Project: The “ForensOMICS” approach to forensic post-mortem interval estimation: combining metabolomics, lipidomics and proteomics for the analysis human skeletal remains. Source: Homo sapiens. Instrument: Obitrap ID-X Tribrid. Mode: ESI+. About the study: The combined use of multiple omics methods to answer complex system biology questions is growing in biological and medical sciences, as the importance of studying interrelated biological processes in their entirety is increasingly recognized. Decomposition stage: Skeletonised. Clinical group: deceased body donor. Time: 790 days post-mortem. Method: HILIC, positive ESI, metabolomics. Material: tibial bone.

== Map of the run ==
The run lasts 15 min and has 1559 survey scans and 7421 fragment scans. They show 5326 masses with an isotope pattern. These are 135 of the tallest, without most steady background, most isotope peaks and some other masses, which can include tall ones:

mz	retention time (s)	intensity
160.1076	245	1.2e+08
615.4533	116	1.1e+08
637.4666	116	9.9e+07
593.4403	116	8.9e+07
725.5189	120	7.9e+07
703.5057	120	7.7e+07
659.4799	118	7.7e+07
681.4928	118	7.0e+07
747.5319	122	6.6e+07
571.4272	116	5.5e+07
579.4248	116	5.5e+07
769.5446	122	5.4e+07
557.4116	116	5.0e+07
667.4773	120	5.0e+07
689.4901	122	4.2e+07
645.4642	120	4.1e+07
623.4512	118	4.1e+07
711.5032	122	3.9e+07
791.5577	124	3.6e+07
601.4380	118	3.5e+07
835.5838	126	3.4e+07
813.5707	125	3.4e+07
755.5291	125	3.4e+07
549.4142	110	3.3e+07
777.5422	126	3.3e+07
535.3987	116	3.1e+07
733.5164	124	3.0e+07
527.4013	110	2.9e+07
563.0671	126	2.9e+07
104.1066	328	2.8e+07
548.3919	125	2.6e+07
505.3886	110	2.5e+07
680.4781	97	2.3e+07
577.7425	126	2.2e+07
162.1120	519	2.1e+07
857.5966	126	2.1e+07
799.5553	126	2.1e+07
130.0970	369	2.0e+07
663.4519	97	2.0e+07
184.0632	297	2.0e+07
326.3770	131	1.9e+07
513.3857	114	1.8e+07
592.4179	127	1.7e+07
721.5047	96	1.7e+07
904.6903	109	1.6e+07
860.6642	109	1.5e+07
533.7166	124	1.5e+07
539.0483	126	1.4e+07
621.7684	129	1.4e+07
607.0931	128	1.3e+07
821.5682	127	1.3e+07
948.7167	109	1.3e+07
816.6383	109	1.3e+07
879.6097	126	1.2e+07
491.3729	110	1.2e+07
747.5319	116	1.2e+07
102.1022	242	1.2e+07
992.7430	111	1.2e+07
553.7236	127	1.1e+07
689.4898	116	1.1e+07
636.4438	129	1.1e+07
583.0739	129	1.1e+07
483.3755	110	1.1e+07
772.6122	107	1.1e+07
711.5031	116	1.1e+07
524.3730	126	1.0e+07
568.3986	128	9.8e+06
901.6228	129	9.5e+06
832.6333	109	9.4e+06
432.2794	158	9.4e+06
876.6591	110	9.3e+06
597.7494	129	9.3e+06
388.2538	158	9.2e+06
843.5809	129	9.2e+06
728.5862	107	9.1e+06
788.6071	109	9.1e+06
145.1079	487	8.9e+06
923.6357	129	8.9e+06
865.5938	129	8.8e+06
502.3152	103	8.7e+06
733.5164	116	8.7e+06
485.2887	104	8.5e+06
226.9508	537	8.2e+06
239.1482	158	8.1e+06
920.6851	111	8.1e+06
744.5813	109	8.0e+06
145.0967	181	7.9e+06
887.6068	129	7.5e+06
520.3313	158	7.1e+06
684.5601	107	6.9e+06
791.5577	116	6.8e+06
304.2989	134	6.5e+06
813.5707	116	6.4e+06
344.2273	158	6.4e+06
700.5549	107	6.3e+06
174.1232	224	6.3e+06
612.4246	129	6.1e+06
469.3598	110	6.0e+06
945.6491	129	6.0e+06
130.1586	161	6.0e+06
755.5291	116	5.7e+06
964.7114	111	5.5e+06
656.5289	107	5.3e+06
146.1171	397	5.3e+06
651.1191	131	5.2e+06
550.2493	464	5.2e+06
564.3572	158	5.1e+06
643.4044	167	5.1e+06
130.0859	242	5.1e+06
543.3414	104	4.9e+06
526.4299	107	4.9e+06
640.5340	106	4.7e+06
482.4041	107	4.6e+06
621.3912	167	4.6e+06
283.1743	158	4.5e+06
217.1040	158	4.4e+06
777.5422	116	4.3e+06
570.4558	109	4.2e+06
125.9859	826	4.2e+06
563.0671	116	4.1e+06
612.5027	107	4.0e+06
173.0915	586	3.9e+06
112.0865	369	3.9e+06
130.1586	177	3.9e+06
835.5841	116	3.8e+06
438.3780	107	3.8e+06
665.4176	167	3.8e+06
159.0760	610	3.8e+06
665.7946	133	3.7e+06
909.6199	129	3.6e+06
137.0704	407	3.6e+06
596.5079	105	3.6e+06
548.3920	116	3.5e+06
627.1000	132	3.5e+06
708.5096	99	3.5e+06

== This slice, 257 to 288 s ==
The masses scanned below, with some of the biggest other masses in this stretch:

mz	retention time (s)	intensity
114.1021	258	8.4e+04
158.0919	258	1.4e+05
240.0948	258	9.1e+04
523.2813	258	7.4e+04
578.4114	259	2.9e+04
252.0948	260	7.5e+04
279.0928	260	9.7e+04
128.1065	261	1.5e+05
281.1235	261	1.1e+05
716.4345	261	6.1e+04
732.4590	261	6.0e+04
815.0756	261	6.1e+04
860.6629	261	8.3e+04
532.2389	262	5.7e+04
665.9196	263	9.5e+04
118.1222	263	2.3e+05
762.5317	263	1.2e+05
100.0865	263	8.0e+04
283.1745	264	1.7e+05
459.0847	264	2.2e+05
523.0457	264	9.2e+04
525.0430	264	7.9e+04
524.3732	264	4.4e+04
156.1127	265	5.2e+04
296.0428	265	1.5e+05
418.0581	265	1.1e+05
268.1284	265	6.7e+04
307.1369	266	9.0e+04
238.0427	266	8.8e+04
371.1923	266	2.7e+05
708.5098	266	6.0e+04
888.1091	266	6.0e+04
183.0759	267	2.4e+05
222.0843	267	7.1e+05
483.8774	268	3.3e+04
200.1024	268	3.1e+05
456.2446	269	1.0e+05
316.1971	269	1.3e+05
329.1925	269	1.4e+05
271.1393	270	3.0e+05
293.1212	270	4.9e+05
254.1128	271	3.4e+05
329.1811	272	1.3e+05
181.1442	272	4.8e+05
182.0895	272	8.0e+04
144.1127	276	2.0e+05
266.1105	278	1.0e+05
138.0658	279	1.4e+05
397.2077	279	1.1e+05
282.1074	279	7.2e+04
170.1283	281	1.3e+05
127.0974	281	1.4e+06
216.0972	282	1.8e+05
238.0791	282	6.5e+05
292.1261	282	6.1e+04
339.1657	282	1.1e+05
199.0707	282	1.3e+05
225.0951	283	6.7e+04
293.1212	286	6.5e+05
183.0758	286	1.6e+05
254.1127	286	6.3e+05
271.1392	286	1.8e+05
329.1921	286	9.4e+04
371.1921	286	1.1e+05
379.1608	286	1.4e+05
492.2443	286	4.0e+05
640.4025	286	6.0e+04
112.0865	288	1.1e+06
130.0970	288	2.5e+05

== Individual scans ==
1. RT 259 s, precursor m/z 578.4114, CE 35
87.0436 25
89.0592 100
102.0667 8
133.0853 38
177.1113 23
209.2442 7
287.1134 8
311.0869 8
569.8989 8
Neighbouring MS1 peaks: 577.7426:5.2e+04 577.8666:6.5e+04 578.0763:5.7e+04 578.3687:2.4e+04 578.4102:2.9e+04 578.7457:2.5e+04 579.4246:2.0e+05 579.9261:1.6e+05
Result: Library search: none. No confident formula. The spectrum may be mixed.

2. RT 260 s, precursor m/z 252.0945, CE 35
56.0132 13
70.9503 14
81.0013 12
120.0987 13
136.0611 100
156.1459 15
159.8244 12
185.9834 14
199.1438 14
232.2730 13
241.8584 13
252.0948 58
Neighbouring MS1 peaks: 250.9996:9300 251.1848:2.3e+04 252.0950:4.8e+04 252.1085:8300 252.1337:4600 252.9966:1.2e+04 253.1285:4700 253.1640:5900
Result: Composition C9H15N3NaO4+; not identified further. This ion alone may not settle the call.

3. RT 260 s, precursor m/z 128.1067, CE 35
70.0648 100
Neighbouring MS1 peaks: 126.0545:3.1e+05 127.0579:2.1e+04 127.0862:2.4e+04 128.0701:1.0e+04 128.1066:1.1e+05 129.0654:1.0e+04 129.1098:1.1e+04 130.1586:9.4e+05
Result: Ion C7H14NO+, likely [M+H]+ of C7H13NO; structure open. A better scan would help confirm this. Estimated probability 0.90.
Chance of each structure for C7H13NO [M+H]+:
1-[(2R)-Pyrrolidin-2-yl]propan-2-one, CC(=O)CC1CCCN1 (18%)
something else (82%)
Annotated peaks:
70.0648 = C4H8N+ loss of C3H6O

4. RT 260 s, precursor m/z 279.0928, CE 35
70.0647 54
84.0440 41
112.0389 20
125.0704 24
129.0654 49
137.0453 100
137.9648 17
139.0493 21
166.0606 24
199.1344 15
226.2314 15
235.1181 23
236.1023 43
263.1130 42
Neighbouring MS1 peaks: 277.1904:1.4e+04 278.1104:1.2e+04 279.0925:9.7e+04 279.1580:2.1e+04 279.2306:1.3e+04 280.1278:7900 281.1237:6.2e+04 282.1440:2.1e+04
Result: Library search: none. No confident formula.

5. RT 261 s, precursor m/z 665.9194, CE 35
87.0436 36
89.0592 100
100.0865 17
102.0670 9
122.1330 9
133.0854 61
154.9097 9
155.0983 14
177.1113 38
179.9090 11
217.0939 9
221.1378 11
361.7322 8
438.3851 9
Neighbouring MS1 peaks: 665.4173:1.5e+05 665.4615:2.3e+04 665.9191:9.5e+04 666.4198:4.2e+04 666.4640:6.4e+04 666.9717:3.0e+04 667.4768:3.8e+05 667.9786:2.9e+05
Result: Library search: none. No confident formula. The spectrum may be mixed.

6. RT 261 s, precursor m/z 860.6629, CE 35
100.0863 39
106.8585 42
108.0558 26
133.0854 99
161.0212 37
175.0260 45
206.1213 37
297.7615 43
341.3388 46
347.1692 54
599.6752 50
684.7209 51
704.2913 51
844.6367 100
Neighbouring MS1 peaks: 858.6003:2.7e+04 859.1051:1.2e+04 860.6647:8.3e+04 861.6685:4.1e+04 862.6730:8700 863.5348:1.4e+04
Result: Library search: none. No confident formula.

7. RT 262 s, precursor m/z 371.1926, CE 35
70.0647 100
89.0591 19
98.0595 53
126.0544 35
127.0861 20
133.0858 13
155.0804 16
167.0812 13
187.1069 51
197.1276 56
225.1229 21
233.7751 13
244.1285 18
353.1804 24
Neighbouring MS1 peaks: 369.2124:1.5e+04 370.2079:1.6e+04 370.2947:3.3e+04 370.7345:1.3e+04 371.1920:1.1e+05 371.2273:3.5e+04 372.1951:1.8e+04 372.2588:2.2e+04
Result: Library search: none. No confident formula. Mass differences fit H2O to 353.1804.

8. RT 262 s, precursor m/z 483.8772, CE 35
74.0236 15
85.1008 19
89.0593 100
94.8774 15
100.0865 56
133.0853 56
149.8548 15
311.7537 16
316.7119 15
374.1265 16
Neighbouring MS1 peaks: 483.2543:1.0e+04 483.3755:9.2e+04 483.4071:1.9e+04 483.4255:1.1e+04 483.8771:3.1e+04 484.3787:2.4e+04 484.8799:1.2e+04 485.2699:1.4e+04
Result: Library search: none. No confident formula. The spectrum may be mixed.

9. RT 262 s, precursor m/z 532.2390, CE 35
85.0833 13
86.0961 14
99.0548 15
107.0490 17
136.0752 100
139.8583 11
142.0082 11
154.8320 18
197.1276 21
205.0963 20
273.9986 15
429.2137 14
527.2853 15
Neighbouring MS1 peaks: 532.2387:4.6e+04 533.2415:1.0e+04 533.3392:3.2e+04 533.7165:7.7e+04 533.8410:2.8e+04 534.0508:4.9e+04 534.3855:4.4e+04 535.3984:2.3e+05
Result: Ion C25H34N5O8+, likely [M+H]+ of C25H33N5O8; structure open. Estimated probability 0.89. Likely class: Polypeptides. A better scan would help confirm this.
Chance of each structure for C25H33N5O8 [M+H]+:
C=C(NC(=O)C(CC(C)C)NC(=O)C1CCC(=O)N1)C(=O)NC(Cc1ccc(O)cc1)C(=O)NCC(=O)O (in silico) (8%)
C=C(NC(=O)C(NC(=O)C1CCC(=O)N1)C(C)CC)C(=O)NC(Cc1ccc(O)cc1)C(=O)NCC(=O)O (in silico) (7%)
something else (85%)
Annotated peaks:
86.0961 = C5H12N+
99.0548 = C4H7N2O+
107.0490 = C7H7O+
136.0752 = C8H10NO+
197.1276 = C10H17N2O2+
205.0963 = C11H13N2O2+

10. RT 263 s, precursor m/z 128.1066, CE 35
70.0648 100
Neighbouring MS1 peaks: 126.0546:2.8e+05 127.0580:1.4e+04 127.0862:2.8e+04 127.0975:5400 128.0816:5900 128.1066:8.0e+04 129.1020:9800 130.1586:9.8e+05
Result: Composition C7H14NO+; not identified further. A better scan would help confirm this. Estimated probability 0.97.
Annotated peaks:
70.0648 = C4H8N+ loss of C3H6O

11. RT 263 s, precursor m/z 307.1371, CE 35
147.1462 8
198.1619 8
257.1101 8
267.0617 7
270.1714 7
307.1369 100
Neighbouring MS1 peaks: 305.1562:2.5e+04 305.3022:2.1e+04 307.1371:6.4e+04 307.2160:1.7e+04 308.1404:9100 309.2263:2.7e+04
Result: Tentative composition C12H20N4NaO4+. A better scan would help confirm this.

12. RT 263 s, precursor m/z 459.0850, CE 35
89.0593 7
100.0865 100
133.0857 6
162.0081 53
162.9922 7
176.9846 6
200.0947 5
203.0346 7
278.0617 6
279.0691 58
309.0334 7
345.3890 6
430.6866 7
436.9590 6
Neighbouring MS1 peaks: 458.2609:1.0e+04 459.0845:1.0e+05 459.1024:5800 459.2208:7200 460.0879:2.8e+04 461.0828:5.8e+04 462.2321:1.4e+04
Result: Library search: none. No confident formula.

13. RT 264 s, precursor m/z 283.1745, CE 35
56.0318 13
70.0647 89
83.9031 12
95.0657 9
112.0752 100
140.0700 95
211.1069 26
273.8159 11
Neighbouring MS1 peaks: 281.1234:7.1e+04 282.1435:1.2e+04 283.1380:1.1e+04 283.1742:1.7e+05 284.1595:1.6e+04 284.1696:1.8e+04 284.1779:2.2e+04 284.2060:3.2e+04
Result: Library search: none. No confident formula.

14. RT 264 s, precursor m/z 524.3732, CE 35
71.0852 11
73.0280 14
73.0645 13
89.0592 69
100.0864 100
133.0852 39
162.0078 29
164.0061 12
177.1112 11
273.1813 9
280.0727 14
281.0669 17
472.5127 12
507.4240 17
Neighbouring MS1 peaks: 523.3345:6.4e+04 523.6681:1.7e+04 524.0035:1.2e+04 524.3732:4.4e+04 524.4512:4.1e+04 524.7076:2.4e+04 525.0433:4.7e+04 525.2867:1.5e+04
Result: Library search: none. No confident formula. The spectrum may be mixed.

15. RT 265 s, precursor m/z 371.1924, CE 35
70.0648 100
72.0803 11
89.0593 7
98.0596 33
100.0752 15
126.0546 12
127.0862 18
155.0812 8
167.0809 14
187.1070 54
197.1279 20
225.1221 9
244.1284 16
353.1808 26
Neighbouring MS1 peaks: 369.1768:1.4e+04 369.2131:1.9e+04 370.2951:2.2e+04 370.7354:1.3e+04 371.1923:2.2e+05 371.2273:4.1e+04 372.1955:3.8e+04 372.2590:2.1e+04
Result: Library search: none. Ranked ion formulas (unconfirmed): C16H27N4O6+ 0.44. Mass differences fit H2O to 353.1808.

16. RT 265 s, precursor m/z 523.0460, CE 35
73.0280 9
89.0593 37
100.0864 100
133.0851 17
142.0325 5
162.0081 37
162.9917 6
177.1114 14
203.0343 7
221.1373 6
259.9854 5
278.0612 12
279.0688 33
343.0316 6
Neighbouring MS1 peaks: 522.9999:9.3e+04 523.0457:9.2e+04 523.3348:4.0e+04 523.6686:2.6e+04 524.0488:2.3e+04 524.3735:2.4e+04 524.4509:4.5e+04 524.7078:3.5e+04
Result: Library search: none. No confident formula. The spectrum may be mixed.

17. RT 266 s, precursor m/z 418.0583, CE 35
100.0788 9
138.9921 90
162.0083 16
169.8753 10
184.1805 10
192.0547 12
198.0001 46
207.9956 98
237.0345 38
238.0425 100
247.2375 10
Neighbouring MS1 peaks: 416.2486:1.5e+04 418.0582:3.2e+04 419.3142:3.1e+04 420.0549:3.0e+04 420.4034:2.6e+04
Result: Likely metal adduct ion. Estimated probability 0.74.

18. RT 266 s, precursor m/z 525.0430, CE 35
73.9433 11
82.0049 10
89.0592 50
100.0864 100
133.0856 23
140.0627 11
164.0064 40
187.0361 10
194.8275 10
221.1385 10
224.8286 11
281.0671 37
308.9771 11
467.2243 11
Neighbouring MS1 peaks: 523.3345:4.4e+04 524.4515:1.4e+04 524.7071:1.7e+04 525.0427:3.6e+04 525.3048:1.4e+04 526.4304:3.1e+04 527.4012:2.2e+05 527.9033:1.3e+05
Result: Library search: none. No confident formula. The spectrum may be mixed.

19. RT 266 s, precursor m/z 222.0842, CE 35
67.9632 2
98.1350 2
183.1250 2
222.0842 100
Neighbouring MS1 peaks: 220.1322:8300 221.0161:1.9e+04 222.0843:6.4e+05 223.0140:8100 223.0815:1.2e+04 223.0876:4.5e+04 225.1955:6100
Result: Composition C8H13N3NaO3+; not identified further. This ion alone may not settle the call.

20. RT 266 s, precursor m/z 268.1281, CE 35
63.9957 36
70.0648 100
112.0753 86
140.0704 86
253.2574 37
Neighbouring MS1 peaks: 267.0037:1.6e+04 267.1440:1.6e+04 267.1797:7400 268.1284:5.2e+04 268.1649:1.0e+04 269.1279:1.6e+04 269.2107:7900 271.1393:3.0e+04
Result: Tentative composition C12H18N3O4+. Estimated probability 0.62.
Annotated peaks:
70.0648 = C4H8N+
112.0753 = C6H10NO+
140.0704 = C7H10NO2+

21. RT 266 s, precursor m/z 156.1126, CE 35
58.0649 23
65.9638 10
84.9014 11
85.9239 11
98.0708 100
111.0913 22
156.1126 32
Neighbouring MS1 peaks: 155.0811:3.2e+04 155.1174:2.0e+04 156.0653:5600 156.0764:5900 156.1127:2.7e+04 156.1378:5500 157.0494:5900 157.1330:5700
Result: Ion C7H14N3O+, likely [M+H]+ of C7H13N3O; structure open. Estimated probability 0.89.
Annotated peaks:
58.0649 = C3H8N+ loss of C4H6N2O
98.0708 = C4H8N3+ loss of C3H6O
111.0913 = C6H11N2+ loss of CH3NO
156.1126 = precursor

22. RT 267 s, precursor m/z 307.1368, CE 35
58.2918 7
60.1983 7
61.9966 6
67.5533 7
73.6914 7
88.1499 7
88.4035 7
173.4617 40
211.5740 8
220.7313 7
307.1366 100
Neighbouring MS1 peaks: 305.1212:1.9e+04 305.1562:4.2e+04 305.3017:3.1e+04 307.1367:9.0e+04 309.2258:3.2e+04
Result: Tentative composition C12H20N4NaO4+. A better scan would help confirm this.

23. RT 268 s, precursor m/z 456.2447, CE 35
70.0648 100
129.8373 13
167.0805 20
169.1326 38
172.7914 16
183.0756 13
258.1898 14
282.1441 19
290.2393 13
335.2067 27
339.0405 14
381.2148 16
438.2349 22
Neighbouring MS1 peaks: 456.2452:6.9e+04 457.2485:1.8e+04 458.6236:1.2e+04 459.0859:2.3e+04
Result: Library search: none. No confident formula.

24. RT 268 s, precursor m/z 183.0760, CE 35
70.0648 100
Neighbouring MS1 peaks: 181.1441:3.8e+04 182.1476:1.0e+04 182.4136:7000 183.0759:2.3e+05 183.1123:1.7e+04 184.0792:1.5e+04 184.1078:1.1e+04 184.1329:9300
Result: Ion C8H11N2O3+, likely [M+H]+ of C8H10N2O3; structure open. Estimated probability 0.86.
Annotated peaks:
70.0648 = C4H8N+

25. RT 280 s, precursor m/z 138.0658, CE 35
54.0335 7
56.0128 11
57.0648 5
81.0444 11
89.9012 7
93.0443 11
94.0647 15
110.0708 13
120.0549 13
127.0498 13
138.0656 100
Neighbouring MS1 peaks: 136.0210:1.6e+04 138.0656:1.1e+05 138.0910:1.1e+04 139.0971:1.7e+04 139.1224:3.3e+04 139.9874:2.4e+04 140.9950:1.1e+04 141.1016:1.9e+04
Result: Ion C6H8N3O+, likely [M+H]+ of C6H7N3O; structure open. Estimated probability 0.76.
Annotated peaks:
54.0335 = C3H4N+ loss of C3H4N2O
56.0128 = C2H2NO+ loss of C4H6N2
81.0444 = C4H5N2+ loss of C2H3NO
93.0443 = C5H5N2+ loss of CH3NO
110.0708 = C5H8N3+ loss of CO
120.0549 = C6H6N3+ loss of H2O
138.0656 = precursor

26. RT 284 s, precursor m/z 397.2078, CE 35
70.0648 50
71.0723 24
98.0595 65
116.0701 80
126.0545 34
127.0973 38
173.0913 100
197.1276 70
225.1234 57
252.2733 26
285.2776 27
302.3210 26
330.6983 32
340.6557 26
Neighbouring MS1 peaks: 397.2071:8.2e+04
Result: Ion C18H29N4O6+, likely [M+H]+ of C18H28N4O6; structure open. Estimated probability 0.91.
Chance of each structure for C18H28N4O6 [M+H]+:
CC(C)C(NC(=O)C1CCCN1C=O)C(=O)NCC(=O)N1CCCC1C(=O)O (in silico) (20%)
something else (80%)
Annotated peaks:
70.0648 = C4H8N+
98.0595 = C5H8NO+
116.0701 = C5H10NO2+
126.0545 = C6H8NO2+
127.0973 = C5H11N4+
173.0913 = C7H13N2O3+
197.1276 = C10H17N2O2+

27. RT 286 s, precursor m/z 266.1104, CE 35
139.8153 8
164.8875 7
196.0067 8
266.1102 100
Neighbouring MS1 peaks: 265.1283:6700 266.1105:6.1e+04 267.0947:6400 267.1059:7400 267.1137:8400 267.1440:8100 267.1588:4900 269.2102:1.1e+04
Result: Composition C10H17N3NaO4+; not identified further. This ion alone may not settle the call.

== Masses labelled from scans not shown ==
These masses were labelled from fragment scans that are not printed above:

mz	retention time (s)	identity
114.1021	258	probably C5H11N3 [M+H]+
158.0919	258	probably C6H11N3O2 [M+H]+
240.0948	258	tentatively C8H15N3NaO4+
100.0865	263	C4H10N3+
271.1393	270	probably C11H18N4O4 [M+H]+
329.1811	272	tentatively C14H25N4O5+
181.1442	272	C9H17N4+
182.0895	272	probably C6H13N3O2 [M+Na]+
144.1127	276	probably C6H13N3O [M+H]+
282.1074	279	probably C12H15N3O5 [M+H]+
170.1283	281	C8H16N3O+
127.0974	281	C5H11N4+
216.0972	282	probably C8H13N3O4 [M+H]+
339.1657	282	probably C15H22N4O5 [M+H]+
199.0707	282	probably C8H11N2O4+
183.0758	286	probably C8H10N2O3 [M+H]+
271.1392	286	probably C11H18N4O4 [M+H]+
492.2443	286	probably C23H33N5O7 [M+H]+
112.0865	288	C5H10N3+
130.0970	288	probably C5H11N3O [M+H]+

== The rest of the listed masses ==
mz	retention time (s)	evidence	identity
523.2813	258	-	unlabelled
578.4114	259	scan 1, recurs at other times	unlabelled (perhaps background, or a peak's tail)
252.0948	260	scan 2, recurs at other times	probably C9H15N3NaO4+ (perhaps background, or a peak's tail)
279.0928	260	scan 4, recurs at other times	unlabelled (perhaps background, or a peak's tail)
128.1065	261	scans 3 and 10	probably C7H13NO [M+H]+
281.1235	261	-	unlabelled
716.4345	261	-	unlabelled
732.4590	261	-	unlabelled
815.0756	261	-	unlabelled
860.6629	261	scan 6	unlabelled
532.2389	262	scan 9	probably C25H33N5O8 [M+H]+
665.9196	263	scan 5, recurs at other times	unlabelled (perhaps background, or a peak's tail)
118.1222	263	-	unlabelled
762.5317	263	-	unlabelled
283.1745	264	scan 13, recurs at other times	unlabelled (perhaps background, or a peak's tail)
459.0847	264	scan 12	unlabelled
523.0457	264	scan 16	unlabelled
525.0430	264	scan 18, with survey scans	probably an isotope peak of 523.0457
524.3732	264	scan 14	unlabelled
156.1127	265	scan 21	probably C7H13N3O [M+H]+
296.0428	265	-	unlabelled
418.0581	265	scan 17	probably a metal adduct ion
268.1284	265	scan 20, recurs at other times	tentatively C12H18N3O4+ (perhaps background, or a peak's tail)
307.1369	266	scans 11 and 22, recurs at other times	tentatively C12H20N4NaO4+ (perhaps background, or a peak's tail)
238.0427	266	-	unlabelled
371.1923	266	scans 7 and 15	unlabelled
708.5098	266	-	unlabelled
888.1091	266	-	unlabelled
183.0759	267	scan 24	probably C8H10N2O3 [M+H]+
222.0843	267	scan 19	probably C8H13N3NaO3+
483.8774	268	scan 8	unlabelled
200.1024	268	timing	probably [M+NH4]+ of the molecule that gives 183.0759 (C8H10N2O3)
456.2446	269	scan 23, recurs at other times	unlabelled (perhaps background, or a peak's tail)
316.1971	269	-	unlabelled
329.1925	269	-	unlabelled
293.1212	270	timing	probably [M+Na]+ of the molecule that gives 271.1393 (C11H18N4O4)
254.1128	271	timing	probably [M+H-NH3]+ of the molecule that gives 271.1393 (C11H18N4O4)
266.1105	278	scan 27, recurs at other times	probably C10H17N3NaO4+ (perhaps background, or a peak's tail)
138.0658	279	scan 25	probably C6H7N3O [M+H]+
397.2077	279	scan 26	probably C18H28N4O6 [M+H]+
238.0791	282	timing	probably [M+Na]+ of the molecule that gives 216.0972 (C8H13N3O4)
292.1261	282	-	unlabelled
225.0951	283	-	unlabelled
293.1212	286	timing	probably [M+Na]+ of the molecule that gives 271.1392 (C11H18N4O4)
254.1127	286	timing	probably [M+H-NH3]+ of the molecule that gives 271.1392 (C11H18N4O4)
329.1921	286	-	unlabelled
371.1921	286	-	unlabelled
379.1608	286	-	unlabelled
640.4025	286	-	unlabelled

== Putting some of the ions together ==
- At 267 s, 2 masses probably come from one molecule, C8H10N2O3: 183.0759 [M+H]+ and 200.1024 [M+NH4]+.
- At 270 s, 3 masses probably come from one molecule, C11H18N4O4: 271.1393 [M+H]+, 293.1212 [M+Na]+ and 254.1128 [M+H-NH3]+.
- At 282 s, 2 masses probably come from one molecule, C8H13N3O4: 216.0972 [M+H]+ and 238.0791 [M+Na]+.
- At 286 s, 3 masses probably come from one molecule, C11H18N4O4: 271.1392 [M+H]+, 293.1212 [M+Na]+ and 254.1127 [M+H-NH3]+.